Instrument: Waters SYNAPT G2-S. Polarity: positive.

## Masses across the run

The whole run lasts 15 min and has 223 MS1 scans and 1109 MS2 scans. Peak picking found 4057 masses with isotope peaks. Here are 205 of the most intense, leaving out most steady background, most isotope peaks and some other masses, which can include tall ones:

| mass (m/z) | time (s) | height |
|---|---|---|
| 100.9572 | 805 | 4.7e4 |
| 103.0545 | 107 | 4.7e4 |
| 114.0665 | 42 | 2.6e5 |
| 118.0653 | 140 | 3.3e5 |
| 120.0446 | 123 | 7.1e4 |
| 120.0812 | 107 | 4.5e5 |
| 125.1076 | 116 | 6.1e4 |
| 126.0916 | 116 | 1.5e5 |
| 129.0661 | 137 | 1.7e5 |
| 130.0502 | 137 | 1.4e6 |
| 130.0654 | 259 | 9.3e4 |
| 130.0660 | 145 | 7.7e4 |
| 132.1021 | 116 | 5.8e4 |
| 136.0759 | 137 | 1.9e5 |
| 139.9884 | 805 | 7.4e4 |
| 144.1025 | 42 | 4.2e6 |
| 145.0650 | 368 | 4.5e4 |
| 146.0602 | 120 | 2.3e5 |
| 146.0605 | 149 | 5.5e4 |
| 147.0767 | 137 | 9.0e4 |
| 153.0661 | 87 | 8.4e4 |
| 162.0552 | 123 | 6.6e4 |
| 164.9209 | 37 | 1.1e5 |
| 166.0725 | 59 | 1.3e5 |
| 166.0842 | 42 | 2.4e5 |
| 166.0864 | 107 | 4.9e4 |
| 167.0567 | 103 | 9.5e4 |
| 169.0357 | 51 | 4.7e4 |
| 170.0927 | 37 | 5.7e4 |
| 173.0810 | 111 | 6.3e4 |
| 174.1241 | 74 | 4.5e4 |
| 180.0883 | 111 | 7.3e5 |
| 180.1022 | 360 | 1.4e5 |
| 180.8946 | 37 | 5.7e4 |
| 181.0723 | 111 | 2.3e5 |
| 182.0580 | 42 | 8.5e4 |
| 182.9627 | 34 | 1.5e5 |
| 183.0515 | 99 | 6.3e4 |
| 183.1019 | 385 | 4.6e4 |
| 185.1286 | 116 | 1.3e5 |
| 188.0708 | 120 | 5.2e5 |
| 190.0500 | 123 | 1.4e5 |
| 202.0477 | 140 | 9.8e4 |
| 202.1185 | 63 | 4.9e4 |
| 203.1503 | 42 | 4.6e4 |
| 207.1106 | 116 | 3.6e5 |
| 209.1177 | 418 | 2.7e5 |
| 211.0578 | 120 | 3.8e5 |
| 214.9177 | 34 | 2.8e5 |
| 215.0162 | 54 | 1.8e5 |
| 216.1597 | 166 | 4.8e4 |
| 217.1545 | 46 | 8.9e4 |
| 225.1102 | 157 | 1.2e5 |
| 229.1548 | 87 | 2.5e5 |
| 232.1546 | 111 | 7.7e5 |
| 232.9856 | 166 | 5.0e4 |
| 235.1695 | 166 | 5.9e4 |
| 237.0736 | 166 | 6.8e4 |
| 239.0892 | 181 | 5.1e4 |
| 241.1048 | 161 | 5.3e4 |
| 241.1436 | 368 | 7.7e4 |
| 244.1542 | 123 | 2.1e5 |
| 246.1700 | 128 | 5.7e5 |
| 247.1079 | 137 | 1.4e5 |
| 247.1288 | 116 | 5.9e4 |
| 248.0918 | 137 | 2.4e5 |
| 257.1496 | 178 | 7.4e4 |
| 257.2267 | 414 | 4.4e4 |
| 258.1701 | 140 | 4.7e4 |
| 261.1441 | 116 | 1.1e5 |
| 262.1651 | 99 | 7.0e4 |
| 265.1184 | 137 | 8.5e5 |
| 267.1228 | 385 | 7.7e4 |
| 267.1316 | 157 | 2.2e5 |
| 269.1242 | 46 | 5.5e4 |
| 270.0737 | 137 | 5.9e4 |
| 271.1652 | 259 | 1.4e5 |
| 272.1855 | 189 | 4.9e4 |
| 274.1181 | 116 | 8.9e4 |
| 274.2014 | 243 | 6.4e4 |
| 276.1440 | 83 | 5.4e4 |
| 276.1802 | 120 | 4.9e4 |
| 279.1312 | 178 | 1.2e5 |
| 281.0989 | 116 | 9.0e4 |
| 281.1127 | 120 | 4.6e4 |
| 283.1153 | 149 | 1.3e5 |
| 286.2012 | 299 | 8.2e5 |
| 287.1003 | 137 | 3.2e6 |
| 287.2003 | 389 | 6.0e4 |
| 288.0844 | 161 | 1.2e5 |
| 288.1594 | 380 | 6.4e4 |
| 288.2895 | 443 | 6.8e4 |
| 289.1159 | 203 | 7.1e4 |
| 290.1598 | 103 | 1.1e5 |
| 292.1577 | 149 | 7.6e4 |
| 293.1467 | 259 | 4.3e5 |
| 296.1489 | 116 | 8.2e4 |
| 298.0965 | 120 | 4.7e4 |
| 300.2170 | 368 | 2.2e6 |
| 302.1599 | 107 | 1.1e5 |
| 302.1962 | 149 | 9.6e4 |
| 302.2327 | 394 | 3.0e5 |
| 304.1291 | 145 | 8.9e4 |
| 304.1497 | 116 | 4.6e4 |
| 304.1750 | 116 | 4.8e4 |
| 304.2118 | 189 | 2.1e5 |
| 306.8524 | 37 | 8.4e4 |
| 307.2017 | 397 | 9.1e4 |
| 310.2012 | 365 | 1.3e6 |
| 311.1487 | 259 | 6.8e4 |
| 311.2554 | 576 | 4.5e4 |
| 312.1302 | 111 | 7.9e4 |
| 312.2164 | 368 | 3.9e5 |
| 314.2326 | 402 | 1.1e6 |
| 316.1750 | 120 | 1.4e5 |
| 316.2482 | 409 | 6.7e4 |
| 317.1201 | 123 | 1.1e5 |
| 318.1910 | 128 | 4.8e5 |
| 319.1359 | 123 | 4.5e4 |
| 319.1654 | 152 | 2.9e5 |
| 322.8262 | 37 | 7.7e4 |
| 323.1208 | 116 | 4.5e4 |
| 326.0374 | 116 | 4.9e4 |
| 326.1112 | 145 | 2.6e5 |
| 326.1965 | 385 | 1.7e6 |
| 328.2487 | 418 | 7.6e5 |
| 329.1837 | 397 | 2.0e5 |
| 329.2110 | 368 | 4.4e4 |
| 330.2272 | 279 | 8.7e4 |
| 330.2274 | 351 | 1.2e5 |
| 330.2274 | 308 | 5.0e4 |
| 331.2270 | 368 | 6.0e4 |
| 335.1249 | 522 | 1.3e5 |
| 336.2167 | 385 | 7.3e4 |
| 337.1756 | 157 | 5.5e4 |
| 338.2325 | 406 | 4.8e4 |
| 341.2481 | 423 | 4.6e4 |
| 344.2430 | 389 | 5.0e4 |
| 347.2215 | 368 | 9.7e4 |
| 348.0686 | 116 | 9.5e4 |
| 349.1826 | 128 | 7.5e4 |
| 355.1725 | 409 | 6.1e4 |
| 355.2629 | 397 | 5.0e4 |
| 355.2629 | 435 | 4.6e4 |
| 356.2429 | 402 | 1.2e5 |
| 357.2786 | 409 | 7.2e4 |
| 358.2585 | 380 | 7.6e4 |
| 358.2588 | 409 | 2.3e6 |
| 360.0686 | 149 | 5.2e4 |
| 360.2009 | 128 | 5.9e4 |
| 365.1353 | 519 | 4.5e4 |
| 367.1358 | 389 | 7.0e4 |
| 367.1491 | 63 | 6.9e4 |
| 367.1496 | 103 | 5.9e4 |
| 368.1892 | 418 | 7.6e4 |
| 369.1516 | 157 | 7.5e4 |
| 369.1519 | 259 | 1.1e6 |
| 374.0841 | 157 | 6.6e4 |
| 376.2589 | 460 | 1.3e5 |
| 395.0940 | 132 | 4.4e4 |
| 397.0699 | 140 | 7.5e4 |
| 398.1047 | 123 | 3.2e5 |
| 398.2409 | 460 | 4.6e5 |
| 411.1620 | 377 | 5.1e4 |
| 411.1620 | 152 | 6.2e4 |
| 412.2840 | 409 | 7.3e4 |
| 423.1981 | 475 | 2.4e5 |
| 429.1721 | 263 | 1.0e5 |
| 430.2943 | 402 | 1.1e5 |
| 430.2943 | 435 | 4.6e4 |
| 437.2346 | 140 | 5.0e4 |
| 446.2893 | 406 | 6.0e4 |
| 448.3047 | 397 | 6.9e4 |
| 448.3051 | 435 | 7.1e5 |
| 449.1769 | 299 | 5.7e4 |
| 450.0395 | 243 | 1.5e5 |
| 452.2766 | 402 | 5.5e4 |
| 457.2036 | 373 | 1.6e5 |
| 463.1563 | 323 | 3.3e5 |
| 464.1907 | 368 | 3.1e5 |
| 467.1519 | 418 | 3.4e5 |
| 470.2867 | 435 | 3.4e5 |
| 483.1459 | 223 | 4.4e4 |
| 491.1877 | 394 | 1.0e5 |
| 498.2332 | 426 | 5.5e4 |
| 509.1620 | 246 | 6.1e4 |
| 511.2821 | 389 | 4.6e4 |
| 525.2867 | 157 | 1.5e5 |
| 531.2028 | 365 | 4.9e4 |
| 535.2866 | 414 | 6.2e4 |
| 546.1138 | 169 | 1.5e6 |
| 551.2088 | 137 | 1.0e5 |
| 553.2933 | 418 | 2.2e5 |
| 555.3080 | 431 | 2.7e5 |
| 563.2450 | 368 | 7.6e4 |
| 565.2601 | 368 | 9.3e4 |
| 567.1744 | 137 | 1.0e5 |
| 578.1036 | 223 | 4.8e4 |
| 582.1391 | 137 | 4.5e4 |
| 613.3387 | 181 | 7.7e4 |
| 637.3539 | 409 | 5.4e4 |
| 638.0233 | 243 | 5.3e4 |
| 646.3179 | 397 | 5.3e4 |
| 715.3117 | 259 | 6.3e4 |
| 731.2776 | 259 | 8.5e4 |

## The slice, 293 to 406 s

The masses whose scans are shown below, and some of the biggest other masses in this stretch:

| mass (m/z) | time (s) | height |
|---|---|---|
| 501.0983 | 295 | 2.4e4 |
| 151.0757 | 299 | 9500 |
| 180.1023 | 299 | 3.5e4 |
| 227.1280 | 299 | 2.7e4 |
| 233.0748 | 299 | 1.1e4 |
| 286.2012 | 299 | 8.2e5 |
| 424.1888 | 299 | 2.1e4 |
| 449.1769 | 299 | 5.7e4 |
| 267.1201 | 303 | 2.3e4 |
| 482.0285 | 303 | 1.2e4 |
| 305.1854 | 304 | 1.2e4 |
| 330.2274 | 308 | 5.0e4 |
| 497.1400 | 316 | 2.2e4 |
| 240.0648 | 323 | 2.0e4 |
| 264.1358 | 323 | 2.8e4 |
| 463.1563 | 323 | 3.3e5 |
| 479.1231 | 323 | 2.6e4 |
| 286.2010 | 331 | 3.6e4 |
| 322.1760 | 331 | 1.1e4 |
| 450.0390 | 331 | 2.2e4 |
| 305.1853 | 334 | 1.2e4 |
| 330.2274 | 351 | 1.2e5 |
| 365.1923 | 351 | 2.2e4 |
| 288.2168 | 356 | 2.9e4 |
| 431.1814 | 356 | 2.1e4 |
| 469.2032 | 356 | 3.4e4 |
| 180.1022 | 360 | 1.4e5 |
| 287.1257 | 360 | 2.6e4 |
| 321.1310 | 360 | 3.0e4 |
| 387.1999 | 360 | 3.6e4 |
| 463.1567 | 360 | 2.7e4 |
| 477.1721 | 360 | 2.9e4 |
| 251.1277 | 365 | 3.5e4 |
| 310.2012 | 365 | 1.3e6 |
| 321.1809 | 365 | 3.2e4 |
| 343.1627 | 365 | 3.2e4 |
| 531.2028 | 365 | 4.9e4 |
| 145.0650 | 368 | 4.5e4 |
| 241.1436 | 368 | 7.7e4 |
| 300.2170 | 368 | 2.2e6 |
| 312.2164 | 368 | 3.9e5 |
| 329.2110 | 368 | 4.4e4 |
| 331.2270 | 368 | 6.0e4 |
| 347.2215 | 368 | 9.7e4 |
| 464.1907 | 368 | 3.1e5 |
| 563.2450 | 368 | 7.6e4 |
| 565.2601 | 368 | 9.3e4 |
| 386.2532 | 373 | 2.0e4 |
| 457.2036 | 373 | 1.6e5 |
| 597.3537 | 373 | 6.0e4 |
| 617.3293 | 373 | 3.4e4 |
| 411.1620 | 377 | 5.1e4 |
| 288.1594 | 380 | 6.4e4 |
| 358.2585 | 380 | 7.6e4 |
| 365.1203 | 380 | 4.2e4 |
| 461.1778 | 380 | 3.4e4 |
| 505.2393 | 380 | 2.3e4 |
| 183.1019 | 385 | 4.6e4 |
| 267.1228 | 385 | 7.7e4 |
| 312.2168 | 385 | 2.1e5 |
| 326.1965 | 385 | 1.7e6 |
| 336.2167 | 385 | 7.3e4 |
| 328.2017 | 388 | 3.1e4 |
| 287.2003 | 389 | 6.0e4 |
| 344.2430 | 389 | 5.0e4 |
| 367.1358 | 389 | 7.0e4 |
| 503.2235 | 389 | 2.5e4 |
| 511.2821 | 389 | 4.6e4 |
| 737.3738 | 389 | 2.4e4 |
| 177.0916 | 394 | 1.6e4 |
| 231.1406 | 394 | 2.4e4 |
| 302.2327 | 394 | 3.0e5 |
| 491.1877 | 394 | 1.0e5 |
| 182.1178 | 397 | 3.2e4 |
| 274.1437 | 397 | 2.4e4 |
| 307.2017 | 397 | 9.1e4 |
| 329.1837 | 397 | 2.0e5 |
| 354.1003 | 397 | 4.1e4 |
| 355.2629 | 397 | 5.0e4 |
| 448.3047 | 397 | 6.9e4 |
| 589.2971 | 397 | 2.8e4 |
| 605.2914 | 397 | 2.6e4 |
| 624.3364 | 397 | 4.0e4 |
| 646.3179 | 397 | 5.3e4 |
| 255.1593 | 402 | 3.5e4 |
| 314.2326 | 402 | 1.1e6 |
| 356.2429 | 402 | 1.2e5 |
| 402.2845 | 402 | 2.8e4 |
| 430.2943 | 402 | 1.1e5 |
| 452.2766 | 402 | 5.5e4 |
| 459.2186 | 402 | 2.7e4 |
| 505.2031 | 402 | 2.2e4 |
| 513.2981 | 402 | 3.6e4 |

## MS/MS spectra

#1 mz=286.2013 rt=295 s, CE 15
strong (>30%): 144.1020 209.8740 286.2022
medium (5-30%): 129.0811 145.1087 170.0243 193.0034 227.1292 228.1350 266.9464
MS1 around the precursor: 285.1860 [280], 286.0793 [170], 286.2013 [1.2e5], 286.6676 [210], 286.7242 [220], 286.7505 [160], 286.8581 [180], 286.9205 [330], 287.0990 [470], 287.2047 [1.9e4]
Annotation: Best ion formula, uncertain: C15H28NO4+. (p = 0.67).
Assigned peaks: 144.1020 C7H14NO2+ (loss of C8H14O2); 227.1292 C12H19O4+ (loss of C3H9N); 286.2022 C15H28NO4+ precursor

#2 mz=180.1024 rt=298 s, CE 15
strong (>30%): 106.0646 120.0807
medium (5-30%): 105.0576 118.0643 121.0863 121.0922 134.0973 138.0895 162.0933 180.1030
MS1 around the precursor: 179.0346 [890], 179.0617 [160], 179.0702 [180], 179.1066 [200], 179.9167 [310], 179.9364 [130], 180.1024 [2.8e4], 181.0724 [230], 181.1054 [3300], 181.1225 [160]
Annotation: Ion formula C10H14NO2+; adduct and structure open. This scan alone may not settle the call. (p = 0.94).
Assigned peaks: 106.0646 C7H8N+ (loss of C3H6O2); 118.0643 C8H8N+ (loss of C2H6O2); 120.0807 C8H10N+ (loss of C2H4O2); 134.0973 C9H12N+ (loss of CH2O2); 180.1030 C10H14NO2+ precursor
Possible structures for C10H13NO2 [M+H]+ (probability): methyl 2-methyl-2-pyridin-3-ylpropanoate, COC(=O)C(C)(C)c1cccnc1: 0.10; other: 0.90

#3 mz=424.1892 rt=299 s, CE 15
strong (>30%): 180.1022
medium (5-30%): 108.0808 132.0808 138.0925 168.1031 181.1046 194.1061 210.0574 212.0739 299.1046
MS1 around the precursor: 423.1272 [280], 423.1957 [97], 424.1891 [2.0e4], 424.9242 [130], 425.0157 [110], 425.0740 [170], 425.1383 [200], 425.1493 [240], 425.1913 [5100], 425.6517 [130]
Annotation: By mass alone: 138.0925 C8H12NO+, 132.0808 C9H10N+, 108.0808 C7H10N+. Tentative formulas, best first: C20H30N3O5S+ 0.18. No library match.

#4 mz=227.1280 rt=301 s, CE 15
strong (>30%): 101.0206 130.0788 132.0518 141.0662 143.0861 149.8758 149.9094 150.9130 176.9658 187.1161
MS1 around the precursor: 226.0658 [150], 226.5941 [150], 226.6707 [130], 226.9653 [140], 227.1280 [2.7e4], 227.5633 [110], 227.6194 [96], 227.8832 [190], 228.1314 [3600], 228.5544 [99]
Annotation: Elutes with scan 1, which has this ion among its fragments, so it may be a piece broken off in the ion source. Without that clue: Best ion formula, uncertain: C12H19O4+. This scan alone may not settle the call. Much of the strong signal is not assigned to this ion.

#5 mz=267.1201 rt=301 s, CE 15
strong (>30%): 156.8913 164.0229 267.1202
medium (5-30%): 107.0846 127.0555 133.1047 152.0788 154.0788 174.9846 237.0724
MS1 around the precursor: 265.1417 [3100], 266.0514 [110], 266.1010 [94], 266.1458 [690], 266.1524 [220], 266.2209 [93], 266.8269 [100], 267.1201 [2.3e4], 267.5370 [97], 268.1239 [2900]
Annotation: By mass alone: 127.0555 C10H7+. No formula scored well. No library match.

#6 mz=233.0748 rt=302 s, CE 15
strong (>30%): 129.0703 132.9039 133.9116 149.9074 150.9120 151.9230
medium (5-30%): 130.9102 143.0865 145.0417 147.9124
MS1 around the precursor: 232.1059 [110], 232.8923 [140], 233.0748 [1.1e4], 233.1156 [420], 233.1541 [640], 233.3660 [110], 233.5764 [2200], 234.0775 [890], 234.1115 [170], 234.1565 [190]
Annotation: By mass alone: 143.0865 C11H11+, 129.0703 C10H9+. No formula scored well. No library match.

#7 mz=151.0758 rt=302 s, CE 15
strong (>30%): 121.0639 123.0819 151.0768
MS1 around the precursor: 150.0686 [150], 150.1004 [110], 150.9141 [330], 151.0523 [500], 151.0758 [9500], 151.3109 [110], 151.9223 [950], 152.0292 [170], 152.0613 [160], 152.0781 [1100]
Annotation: Best ion formula, uncertain: C9H11O2+. This scan alone may not settle the call. (p = 0.85).
Assigned peaks: 121.0639 C8H9O+ (loss of CH2O); 123.0819 C8H11O+ (loss of CO); 151.0768 C9H11O2+ precursor
Possible structures for C9H10O2 [M+H]+ (probability): 5-methyl-7H-cyclohepta[d][1,3]dioxole, CC1=CCC=C2OCOC2=C1: 0.20; 2-(4-methoxyphenyl)acetaldehyde, COc1ccc(CC=O)cc1: 0.03; 5-methyl-8H-cyclohepta[d][1,3]dioxole, CC1=CC2=C(CC=C1)OCO2: 0.03; other: 0.74

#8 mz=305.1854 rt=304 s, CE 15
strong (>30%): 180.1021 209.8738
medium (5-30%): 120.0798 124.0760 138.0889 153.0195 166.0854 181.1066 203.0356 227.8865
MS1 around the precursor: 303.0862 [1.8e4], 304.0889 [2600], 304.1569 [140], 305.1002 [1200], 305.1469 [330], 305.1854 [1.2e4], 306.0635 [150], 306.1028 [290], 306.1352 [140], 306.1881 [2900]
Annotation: No formula scored well. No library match.

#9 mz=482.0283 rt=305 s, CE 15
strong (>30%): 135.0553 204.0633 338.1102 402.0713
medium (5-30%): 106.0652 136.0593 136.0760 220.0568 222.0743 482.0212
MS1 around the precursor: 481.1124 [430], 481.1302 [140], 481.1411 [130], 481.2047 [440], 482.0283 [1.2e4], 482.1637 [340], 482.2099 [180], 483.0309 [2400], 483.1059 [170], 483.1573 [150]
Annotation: Mass differences fit SO3 to 402.0713. By mass alone: 106.0652 C7H8N+. No formula scored well. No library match.

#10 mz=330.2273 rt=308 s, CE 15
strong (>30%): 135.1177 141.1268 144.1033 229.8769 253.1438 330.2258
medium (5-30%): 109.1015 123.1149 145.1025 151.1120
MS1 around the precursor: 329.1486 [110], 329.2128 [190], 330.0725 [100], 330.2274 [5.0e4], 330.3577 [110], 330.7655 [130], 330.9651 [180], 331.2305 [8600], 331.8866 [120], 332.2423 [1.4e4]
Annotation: Best ion formula, uncertain: C17H32NO5+.

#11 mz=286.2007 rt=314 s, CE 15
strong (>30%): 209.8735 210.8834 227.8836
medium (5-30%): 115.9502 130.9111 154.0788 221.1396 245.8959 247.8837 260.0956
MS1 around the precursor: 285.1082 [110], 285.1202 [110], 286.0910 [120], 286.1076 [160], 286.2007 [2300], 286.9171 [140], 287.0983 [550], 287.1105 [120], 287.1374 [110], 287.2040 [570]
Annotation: Ion formula C15H28NO4+; adduct and structure open. This scan alone may not settle the call. Much of the strong signal is not assigned to this ion.

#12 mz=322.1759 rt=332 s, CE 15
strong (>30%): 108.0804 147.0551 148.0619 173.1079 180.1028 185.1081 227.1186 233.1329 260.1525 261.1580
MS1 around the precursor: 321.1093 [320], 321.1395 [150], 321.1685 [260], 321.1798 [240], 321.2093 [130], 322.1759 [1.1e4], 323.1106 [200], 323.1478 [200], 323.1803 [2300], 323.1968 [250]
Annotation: Best ion formula, uncertain: C16H24N3O4+. (p = 0.58).
Assigned peaks: 108.0804 C7H10N+; 147.0551 C8H7N2O+ (loss of C8H17NO3); 148.0619 C5H10NO4+ (loss of C11H14N2); 173.1079 C11H13N2+ (loss of C5H11NO4); 180.1028 C10H14NO2+ (loss of C6H10N2O2); 185.1081 C12H13N2+ (loss of C4H11NO4); 227.1186 C14H15N2O+; 261.1580 C15H21N2O2+ (loss of CH3NO2)

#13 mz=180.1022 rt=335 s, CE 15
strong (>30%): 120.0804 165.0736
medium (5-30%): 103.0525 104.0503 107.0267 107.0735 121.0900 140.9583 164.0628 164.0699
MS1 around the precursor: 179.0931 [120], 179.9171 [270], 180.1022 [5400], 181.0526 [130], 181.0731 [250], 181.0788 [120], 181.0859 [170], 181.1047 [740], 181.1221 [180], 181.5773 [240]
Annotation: C10H14NO2+; most likely C10H13NO2 as [M+H]+. No structure assigned. (p = 0.87).
Assigned peaks: 104.0503 C7H6N+ (loss of C3H8O2); 120.0804 C8H10N+ (loss of C2H4O2); 164.0699 C9H10NO2+ (loss of CH4)

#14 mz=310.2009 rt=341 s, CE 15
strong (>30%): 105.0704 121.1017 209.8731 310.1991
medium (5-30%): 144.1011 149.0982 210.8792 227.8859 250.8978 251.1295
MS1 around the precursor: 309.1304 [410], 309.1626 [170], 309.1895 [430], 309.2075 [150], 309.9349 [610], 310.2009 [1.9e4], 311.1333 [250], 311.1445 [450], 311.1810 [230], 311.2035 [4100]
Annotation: Best ion formula, uncertain: C17H28NO4+.

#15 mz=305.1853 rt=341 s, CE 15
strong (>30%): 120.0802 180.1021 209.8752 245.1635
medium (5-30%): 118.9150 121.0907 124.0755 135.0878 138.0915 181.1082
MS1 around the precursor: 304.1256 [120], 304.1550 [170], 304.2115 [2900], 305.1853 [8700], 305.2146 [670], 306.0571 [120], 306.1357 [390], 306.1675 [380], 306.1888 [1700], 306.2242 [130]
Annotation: Ion formula C17H25N2O3+; adduct and structure open. This scan alone may not settle the call. (p = 0.96).
Assigned peaks: 120.0802 C8H10N+ (loss of C9H15NO3); 124.0755 C7H10NO+ (loss of C10H15NO2); 138.0915 C8H12NO+ (loss of C9H13NO2); 180.1021 C10H14NO2+ (loss of C7H11NO); 245.1635 C15H21N2O+ (loss of C2H4O2)

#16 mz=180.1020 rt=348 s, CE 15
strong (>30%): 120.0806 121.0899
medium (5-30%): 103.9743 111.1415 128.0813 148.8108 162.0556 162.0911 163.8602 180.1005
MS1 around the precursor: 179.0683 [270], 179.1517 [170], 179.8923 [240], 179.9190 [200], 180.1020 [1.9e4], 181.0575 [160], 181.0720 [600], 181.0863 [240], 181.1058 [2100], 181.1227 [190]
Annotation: Ion formula C10H14NO2+; adduct and structure open. (p = 0.98).
Assigned peaks: 120.0806 C8H10N+ (loss of C2H4O2); 162.0911 C10H12NO+ (loss of H2O); 180.1005 C10H14NO2+ precursor

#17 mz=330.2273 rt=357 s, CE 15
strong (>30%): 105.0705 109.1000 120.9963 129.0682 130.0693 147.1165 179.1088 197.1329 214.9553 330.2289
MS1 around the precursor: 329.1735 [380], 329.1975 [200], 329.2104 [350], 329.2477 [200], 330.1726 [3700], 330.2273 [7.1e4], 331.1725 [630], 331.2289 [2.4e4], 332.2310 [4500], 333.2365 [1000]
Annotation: Best ion formula, uncertain: C17H32NO5+. This scan alone may not settle the call. Much of the strong signal is not assigned to this ion.

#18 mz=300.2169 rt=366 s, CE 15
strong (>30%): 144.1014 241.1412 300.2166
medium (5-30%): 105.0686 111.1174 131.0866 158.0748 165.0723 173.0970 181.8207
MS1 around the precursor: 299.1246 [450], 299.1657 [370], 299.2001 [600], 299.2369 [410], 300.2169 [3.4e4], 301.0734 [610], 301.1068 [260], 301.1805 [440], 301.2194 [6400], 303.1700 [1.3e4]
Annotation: By mass alone: 111.1174 C8H15+. No formula scored well. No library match.

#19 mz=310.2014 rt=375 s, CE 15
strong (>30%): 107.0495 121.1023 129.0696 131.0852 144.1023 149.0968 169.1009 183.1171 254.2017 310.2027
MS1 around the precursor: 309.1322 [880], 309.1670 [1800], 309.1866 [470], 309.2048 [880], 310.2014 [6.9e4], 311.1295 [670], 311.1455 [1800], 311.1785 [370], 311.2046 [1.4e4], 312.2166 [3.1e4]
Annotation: Best ion formula, uncertain: C17H28NO4+. (p = 0.80).
Assigned peaks: 107.0495 C7H7O+; 121.1023 C9H13+ (loss of C8H15NO4); 129.0696 C10H9+; 131.0852 C10H11+ (loss of C7H17NO4); 144.1023 C7H14NO2+ (loss of C10H14O2); 149.0968 C10H13O+ (loss of C7H15NO3); 169.1009 C13H13+; 183.1171 C14H15+; 310.2027 C17H28NO4+ precursor

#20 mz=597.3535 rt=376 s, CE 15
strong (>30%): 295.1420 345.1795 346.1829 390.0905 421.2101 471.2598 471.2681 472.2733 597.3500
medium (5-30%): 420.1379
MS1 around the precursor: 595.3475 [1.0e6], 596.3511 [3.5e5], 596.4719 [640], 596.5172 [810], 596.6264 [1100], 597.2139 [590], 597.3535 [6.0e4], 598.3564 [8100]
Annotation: No formula scored well. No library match.

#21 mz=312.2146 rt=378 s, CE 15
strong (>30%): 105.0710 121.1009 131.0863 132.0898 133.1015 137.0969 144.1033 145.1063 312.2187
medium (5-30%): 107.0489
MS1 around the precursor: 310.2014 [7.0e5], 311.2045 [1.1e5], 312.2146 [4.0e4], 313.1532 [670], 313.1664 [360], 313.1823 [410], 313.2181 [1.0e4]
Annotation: Best ion formula, uncertain: C17H30NO4+. This scan alone may not settle the call. (p = 0.76).
Assigned peaks: 105.0710 C8H9+; 107.0489 C7H7O+; 121.1009 C9H13+ (loss of C8H17NO4); 131.0863 C10H11+; 133.1015 C10H13+ (loss of C7H17NO4); 137.0969 C9H13O+ (loss of C8H17NO3); 144.1033 C7H14NO2+ (loss of C10H16O2); 312.2187 C17H30NO4+ precursor

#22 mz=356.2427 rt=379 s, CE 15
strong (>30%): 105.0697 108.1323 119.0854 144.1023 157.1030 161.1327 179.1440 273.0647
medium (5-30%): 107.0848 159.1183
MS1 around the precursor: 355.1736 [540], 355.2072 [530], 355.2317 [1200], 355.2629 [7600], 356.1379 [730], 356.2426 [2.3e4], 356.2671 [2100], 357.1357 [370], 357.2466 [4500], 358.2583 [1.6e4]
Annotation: Best ion formula, uncertain: C19H34NO5+. (p = 0.58).
Assigned peaks: 105.0697 C8H9+; 107.0848 C8H11+; 119.0854 C9H11+; 144.1023 C7H14NO2+; 159.1183 C12H15+; 161.1327 C12H17+ (loss of C7H17NO5); 179.1440 C12H19O+ (loss of C7H15NO4)

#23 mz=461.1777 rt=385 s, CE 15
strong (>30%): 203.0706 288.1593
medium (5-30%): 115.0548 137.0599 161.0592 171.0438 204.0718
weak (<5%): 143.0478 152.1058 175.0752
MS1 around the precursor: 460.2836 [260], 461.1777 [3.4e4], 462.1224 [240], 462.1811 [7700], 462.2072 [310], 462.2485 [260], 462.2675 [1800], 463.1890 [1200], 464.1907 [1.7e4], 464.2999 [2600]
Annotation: By mass alone: 115.0548 C9H7+. No formula scored well. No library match.

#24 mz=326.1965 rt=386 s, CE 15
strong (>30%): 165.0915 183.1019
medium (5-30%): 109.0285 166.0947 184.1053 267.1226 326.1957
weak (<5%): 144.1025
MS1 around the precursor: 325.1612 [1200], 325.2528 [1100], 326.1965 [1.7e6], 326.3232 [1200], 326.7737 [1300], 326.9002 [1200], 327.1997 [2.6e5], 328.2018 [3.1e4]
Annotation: Best ion formula, uncertain: C17H28NO5+. (p = 0.88).
Assigned peaks: 109.0285 C6H5O2+; 144.1025 C7H14NO2+ (loss of C10H14O3); 165.0915 C10H13O2+ (loss of C7H15NO3); 183.1019 C10H15O3+ (loss of C7H13NO2); 267.1226 C14H19O5+ (loss of C3H9N); 326.1957 C17H28NO5+ precursor

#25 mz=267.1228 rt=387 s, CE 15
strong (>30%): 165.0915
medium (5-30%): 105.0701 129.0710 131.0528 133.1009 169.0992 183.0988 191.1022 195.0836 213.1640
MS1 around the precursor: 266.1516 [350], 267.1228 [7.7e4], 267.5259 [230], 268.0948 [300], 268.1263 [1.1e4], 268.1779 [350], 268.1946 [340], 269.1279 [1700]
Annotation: Best ion formula, uncertain: C14H19O5+. (p = 0.68).
Assigned peaks: 105.0701 C8H9+ (loss of C6H10O5); 129.0710 C10H9+ (loss of C4H10O5); 133.1009 C10H13+ (loss of C4H6O5); 165.0915 C10H13O2+ (loss of C4H6O3)

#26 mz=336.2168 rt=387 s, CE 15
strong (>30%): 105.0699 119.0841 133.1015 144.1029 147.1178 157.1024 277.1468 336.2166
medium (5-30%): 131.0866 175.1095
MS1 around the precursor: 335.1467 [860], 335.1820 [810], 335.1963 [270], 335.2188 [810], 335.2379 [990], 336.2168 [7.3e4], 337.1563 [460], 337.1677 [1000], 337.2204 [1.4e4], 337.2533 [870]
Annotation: C19H30NO4+; most likely C19H29NO4 as [M+H]+. No structure assigned. (p = 0.73).
Assigned peaks: 105.0699 C8H9+; 131.0866 C10H11+; 133.1015 C10H13+; 144.1029 C7H14NO2+ (loss of C12H16O2); 147.1178 C11H15+ (loss of C8H15NO4); 157.1024 C12H13+ (loss of C7H17NO4); 336.2166 C19H30NO4+ precursor

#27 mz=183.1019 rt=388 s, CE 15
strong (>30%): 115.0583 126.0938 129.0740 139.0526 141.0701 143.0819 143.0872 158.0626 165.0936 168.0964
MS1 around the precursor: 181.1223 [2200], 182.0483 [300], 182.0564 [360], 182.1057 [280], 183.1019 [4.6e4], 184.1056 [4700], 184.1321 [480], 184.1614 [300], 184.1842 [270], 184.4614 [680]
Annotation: Elutes with scan 24, whose fragments include this mass, so it may be a piece broken off in the ion source. From this scan alone: Best ion formula, uncertain: C10H15O3+. This scan alone may not settle the call. Much of the strong signal is not assigned to this ion.

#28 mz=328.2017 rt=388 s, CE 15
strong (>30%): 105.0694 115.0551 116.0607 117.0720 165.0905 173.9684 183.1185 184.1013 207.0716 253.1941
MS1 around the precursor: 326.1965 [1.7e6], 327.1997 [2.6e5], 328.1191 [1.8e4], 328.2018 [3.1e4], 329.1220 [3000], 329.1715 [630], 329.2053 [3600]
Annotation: Best ion formula, uncertain: C17H28NO5+. What was isolated is the M+2 isotope of that ion.

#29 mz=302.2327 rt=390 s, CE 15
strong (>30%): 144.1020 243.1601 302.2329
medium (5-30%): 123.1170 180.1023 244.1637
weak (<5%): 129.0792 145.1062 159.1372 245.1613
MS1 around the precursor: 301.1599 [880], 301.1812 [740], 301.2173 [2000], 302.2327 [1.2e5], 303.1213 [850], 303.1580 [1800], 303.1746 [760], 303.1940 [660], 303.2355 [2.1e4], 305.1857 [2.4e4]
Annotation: Likely the lipid CAR 9:0 (C16H31NO4, [M+H]+). (p = 0.77).
Assigned peaks: 123.1170 C9H15+ (loss of C7H17NO4); 144.1020 C7H14NO2+ (loss of C9H18O2); 159.1372 C9H19O2+ (loss of C7H13NO2); 243.1601 C13H23O4+ (loss of C3H9N); 302.2329 C16H32NO4+ precursor

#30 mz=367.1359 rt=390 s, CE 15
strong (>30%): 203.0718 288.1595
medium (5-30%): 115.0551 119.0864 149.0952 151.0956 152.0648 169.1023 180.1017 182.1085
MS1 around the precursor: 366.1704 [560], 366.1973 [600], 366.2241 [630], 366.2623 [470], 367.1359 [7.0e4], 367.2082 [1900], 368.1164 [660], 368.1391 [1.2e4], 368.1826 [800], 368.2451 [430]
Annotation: By mass alone: 169.1023 C13H13+, 119.0864 C9H11+, 115.0551 C9H7+. No formula scored well. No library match.

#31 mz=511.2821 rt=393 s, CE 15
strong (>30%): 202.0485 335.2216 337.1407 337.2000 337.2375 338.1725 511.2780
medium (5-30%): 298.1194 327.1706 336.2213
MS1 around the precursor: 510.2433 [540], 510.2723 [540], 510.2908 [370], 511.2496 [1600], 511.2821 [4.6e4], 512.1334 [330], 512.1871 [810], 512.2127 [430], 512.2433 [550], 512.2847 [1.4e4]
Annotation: Tentative formulas, best first: C26H43N2O6S+ 0.11. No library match.

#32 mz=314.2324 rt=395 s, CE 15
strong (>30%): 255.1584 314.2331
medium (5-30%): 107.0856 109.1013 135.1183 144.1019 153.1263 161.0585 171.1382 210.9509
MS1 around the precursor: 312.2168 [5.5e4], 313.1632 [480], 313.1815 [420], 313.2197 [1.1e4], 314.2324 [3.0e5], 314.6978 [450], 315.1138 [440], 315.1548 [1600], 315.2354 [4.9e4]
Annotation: Best ion formula, uncertain: C17H32NO4+. (p = 0.77).
Assigned peaks: 107.0856 C8H11+; 109.1013 C8H13+; 135.1183 C10H15+ (loss of C7H17NO4); 144.1019 C7H14NO2+ (loss of C10H18O2); 153.1263 C10H17O+ (loss of C7H15NO3); 161.0585 C10H9O2+; 171.1382 C10H19O2+ (loss of C7H13NO2); 255.1584 C14H23O4+ (loss of C3H9N); 314.2331 C17H32NO4+ precursor

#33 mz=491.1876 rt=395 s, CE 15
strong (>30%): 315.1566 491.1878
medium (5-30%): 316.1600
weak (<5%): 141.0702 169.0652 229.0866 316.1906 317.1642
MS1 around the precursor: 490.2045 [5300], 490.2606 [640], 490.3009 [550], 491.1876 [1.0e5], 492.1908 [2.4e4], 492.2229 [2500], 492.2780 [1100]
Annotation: Best ion formula, uncertain: C23H32NaO10+. This scan alone may not settle the call. (p = 0.83).
Assigned peaks: 141.0702 C11H9+; 315.1566 C17H24NaO4+ (loss of C6H8O6); 491.1878 C23H32NaO10+ precursor

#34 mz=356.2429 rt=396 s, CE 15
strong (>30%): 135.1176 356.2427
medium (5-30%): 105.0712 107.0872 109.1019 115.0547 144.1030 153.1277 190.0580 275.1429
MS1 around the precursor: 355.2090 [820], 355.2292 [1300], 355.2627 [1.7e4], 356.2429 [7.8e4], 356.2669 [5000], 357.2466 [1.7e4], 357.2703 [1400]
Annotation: Best ion formula, uncertain: C19H34NO5+. (p = 0.55).
Assigned peaks: 105.0712 C8H9+; 109.1019 C8H13+; 115.0547 C9H7+; 135.1176 C10H15+; 144.1030 C7H14NO2+; 153.1277 C10H17O+; 356.2427 C19H34NO5+ precursor

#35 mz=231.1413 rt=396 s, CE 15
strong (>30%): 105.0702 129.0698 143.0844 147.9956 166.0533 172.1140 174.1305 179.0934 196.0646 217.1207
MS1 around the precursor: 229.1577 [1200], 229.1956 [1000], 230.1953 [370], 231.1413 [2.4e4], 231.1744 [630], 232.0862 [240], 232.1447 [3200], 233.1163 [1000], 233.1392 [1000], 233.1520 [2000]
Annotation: No formula scored well. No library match.

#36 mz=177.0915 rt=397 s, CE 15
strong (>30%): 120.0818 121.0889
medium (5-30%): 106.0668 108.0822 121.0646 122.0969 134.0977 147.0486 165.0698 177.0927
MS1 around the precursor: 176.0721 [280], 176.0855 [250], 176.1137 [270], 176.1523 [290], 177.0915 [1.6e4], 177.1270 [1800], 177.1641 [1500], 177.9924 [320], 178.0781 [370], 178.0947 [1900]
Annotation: By mass alone: 120.0818 C8H10N+, 108.0822 C7H10N+. Commonly read as 120.0818 (phenylalanine immonium), though other structures fit. No formula scored well. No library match.

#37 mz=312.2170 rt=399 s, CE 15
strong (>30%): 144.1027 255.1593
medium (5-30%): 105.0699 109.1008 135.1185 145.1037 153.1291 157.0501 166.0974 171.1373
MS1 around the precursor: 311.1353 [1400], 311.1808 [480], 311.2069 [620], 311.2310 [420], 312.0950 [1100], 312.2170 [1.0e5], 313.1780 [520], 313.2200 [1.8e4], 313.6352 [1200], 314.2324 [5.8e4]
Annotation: Best ion formula, uncertain: C17H30NO4+. (p = 0.65).
Assigned peaks: 105.0699 C8H9+; 109.1008 C8H13+; 144.1027 C7H14NO2+ (loss of C10H16O2); 157.0501 C7H9O4+ (loss of C10H21N); 171.1373 C10H19O2+ (loss of C7H11NO2); 255.1593 C14H23O4+ (loss of C3H7N)

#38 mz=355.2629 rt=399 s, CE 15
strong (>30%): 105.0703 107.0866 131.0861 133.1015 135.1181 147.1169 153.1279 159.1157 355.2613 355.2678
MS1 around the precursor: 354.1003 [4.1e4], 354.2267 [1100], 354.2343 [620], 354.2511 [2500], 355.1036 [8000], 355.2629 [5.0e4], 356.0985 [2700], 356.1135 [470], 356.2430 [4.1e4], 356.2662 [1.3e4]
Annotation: Best ion formula, uncertain: C24H35O2+. Possibly formed in the source. (p = 0.89).
Assigned peaks: 105.0703 C8H9+; 107.0866 C8H11+; 131.0861 C10H11+; 133.1015 C10H13+; 135.1181 C10H15+; 147.1169 C11H15+; 153.1279 C10H17O+; 159.1157 C12H15+ (loss of C12H20O2); 355.2613 C24H35O2+ precursor

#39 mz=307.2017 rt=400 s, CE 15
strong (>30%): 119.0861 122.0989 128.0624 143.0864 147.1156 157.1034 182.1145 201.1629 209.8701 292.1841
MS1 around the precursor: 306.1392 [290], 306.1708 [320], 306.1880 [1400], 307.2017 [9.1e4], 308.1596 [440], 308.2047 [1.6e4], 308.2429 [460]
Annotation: By mass alone: 143.0864 C11H11+, 119.0861 C9H11+. Tentative formulas, best first: C17H27N2O3+ 0.28; C15H32O4P+ 0.12. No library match.

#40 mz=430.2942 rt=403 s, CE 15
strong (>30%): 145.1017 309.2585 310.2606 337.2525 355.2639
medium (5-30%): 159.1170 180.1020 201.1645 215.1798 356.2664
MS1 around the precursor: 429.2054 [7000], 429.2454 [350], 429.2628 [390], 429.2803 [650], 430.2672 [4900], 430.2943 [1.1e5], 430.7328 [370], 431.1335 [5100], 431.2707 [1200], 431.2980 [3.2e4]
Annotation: Ion formula C26H40NO4+; adduct and structure open. (p = 0.98).
Assigned peaks: 145.1017 C11H13+; 159.1170 C12H15+; 180.1020 C10H14NO2+; 201.1645 C15H21+; 215.1798 C16H23+; 309.2585 C23H33+ (loss of C3H7NO4); 337.2525 C24H33O+ (loss of C2H7NO3); 355.2639 C24H35O2+ (loss of C2H5NO2)

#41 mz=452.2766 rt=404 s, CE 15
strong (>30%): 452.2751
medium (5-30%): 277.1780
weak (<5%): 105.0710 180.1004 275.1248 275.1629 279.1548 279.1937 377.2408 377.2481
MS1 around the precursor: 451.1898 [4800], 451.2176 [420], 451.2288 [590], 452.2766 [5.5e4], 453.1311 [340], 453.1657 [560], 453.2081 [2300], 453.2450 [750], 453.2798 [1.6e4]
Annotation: Ion formula C26H39NNaO4+; adduct and structure open. This ion alone may not settle the call. (p = 0.96).
Assigned peaks: 105.0710 C8H9+; 180.1004 C8H15NNaO2+; 275.1248 C14H20NaO4+ (loss of C12H19N); 279.1548 C14H24NaO4+ (loss of C12H15N); 452.2751 C26H39NNaO4+ precursor

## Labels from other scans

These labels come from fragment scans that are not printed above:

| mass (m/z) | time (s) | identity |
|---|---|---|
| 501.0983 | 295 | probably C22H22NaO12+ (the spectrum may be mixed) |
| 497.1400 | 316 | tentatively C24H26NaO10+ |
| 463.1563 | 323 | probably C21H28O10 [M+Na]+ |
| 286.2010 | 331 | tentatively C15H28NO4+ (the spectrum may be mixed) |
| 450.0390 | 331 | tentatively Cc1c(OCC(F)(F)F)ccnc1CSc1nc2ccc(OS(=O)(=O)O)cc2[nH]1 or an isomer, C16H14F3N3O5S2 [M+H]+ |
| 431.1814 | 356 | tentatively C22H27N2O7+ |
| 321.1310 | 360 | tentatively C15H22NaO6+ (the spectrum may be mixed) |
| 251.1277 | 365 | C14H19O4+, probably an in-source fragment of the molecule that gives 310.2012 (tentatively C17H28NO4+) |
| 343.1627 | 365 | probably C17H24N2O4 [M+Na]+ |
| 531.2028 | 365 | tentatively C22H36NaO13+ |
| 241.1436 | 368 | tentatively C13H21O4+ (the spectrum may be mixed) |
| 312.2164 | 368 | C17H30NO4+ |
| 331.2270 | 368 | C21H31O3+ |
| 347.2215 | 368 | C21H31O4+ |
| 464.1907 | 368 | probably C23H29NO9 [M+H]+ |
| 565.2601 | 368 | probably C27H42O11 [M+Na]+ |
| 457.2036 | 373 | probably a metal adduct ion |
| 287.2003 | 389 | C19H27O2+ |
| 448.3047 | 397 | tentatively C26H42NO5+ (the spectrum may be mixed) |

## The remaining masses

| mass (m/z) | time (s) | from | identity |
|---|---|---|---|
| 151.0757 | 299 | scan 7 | tentatively C9H11O2+ |
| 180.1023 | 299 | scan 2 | probably C10H14NO2+ |
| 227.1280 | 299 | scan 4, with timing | C12H19O4+, probably an in-source fragment of the molecule that gives 286.2012 (tentatively C15H28NO4+) |
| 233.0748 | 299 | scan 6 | unassigned |
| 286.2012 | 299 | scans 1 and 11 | tentatively C15H28NO4+ |
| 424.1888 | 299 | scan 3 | unassigned |
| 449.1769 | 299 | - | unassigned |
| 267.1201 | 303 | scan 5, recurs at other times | unassigned (perhaps background, or a peak's tail) |
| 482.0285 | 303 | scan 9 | unassigned |
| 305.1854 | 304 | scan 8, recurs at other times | unassigned (perhaps background, or a peak's tail) |
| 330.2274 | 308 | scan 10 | tentatively C17H32NO5+ |
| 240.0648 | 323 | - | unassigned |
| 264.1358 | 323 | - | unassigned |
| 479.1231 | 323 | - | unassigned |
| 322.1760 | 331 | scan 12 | tentatively C16H24N3O4+ |
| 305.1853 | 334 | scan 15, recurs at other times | probably C17H25N2O3+ (perhaps background, or a peak's tail) |
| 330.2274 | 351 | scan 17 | tentatively C17H32NO5+ (the spectrum may be mixed) |
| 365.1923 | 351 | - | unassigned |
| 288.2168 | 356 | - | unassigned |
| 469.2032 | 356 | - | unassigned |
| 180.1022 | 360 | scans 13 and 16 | probably C10H13NO2 [M+H]+ |
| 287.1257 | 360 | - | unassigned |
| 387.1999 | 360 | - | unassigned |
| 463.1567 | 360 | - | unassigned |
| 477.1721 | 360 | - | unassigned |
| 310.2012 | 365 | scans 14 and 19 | tentatively C17H28NO4+ |
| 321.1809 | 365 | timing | probably [M+H]+ of the molecule that gives 343.1627 (C17H24N2O4) |
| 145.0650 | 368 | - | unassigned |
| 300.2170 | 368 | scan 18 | unassigned |
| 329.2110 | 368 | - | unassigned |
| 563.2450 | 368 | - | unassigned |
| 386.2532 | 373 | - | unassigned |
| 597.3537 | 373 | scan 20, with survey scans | probably an isotope peak of 595.3475 |
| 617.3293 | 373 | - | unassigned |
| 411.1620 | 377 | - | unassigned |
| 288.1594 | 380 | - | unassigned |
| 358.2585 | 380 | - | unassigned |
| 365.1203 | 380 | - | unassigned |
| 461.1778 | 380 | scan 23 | unassigned |
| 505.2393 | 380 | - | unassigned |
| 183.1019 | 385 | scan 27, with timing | C10H15O3+, probably an in-source fragment of the molecule that gives 326.1965 (tentatively C17H28NO5+) |
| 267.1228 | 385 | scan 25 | tentatively C14H19O5+ |
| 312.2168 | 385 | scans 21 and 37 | tentatively C17H30NO4+ |
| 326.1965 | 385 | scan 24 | tentatively C17H28NO5+ |
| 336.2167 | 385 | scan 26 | probably C19H29NO4 [M+H]+ |
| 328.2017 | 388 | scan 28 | perhaps an isotope peak of C17H28NO5+ |
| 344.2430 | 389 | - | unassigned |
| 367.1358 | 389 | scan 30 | unassigned |
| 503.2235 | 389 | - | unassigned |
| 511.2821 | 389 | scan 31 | unassigned |
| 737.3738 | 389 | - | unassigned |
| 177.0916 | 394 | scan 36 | unassigned |
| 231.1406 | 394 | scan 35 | unassigned |
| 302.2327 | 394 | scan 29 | likely CAR 9:0, C16H31NO4 [M+H]+ |
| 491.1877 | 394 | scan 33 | tentatively C23H32NaO10+ |
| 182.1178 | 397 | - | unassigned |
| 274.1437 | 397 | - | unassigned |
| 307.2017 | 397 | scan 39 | unassigned |
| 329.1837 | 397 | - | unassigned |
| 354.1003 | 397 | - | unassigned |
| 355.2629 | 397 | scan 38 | tentatively C24H35O2+ |
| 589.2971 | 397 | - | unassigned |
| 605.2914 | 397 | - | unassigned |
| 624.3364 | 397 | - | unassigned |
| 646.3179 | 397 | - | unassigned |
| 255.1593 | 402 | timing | probably an in-source fragment of the molecule that gives 314.2326 (tentatively C17H32NO4+) |
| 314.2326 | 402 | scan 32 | tentatively C17H32NO4+ |
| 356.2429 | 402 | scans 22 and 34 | tentatively C19H34NO5+ |
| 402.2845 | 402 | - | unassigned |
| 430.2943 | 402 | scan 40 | C26H40NO4+ |
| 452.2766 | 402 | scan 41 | probably C26H39NNaO4+ |
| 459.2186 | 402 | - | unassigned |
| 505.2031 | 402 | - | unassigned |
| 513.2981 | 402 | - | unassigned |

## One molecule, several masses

- At 365 s, 2 masses probably come from one molecule, C17H24N2O4: 343.1627 [M+Na]+ and 321.1809 [M+H]+.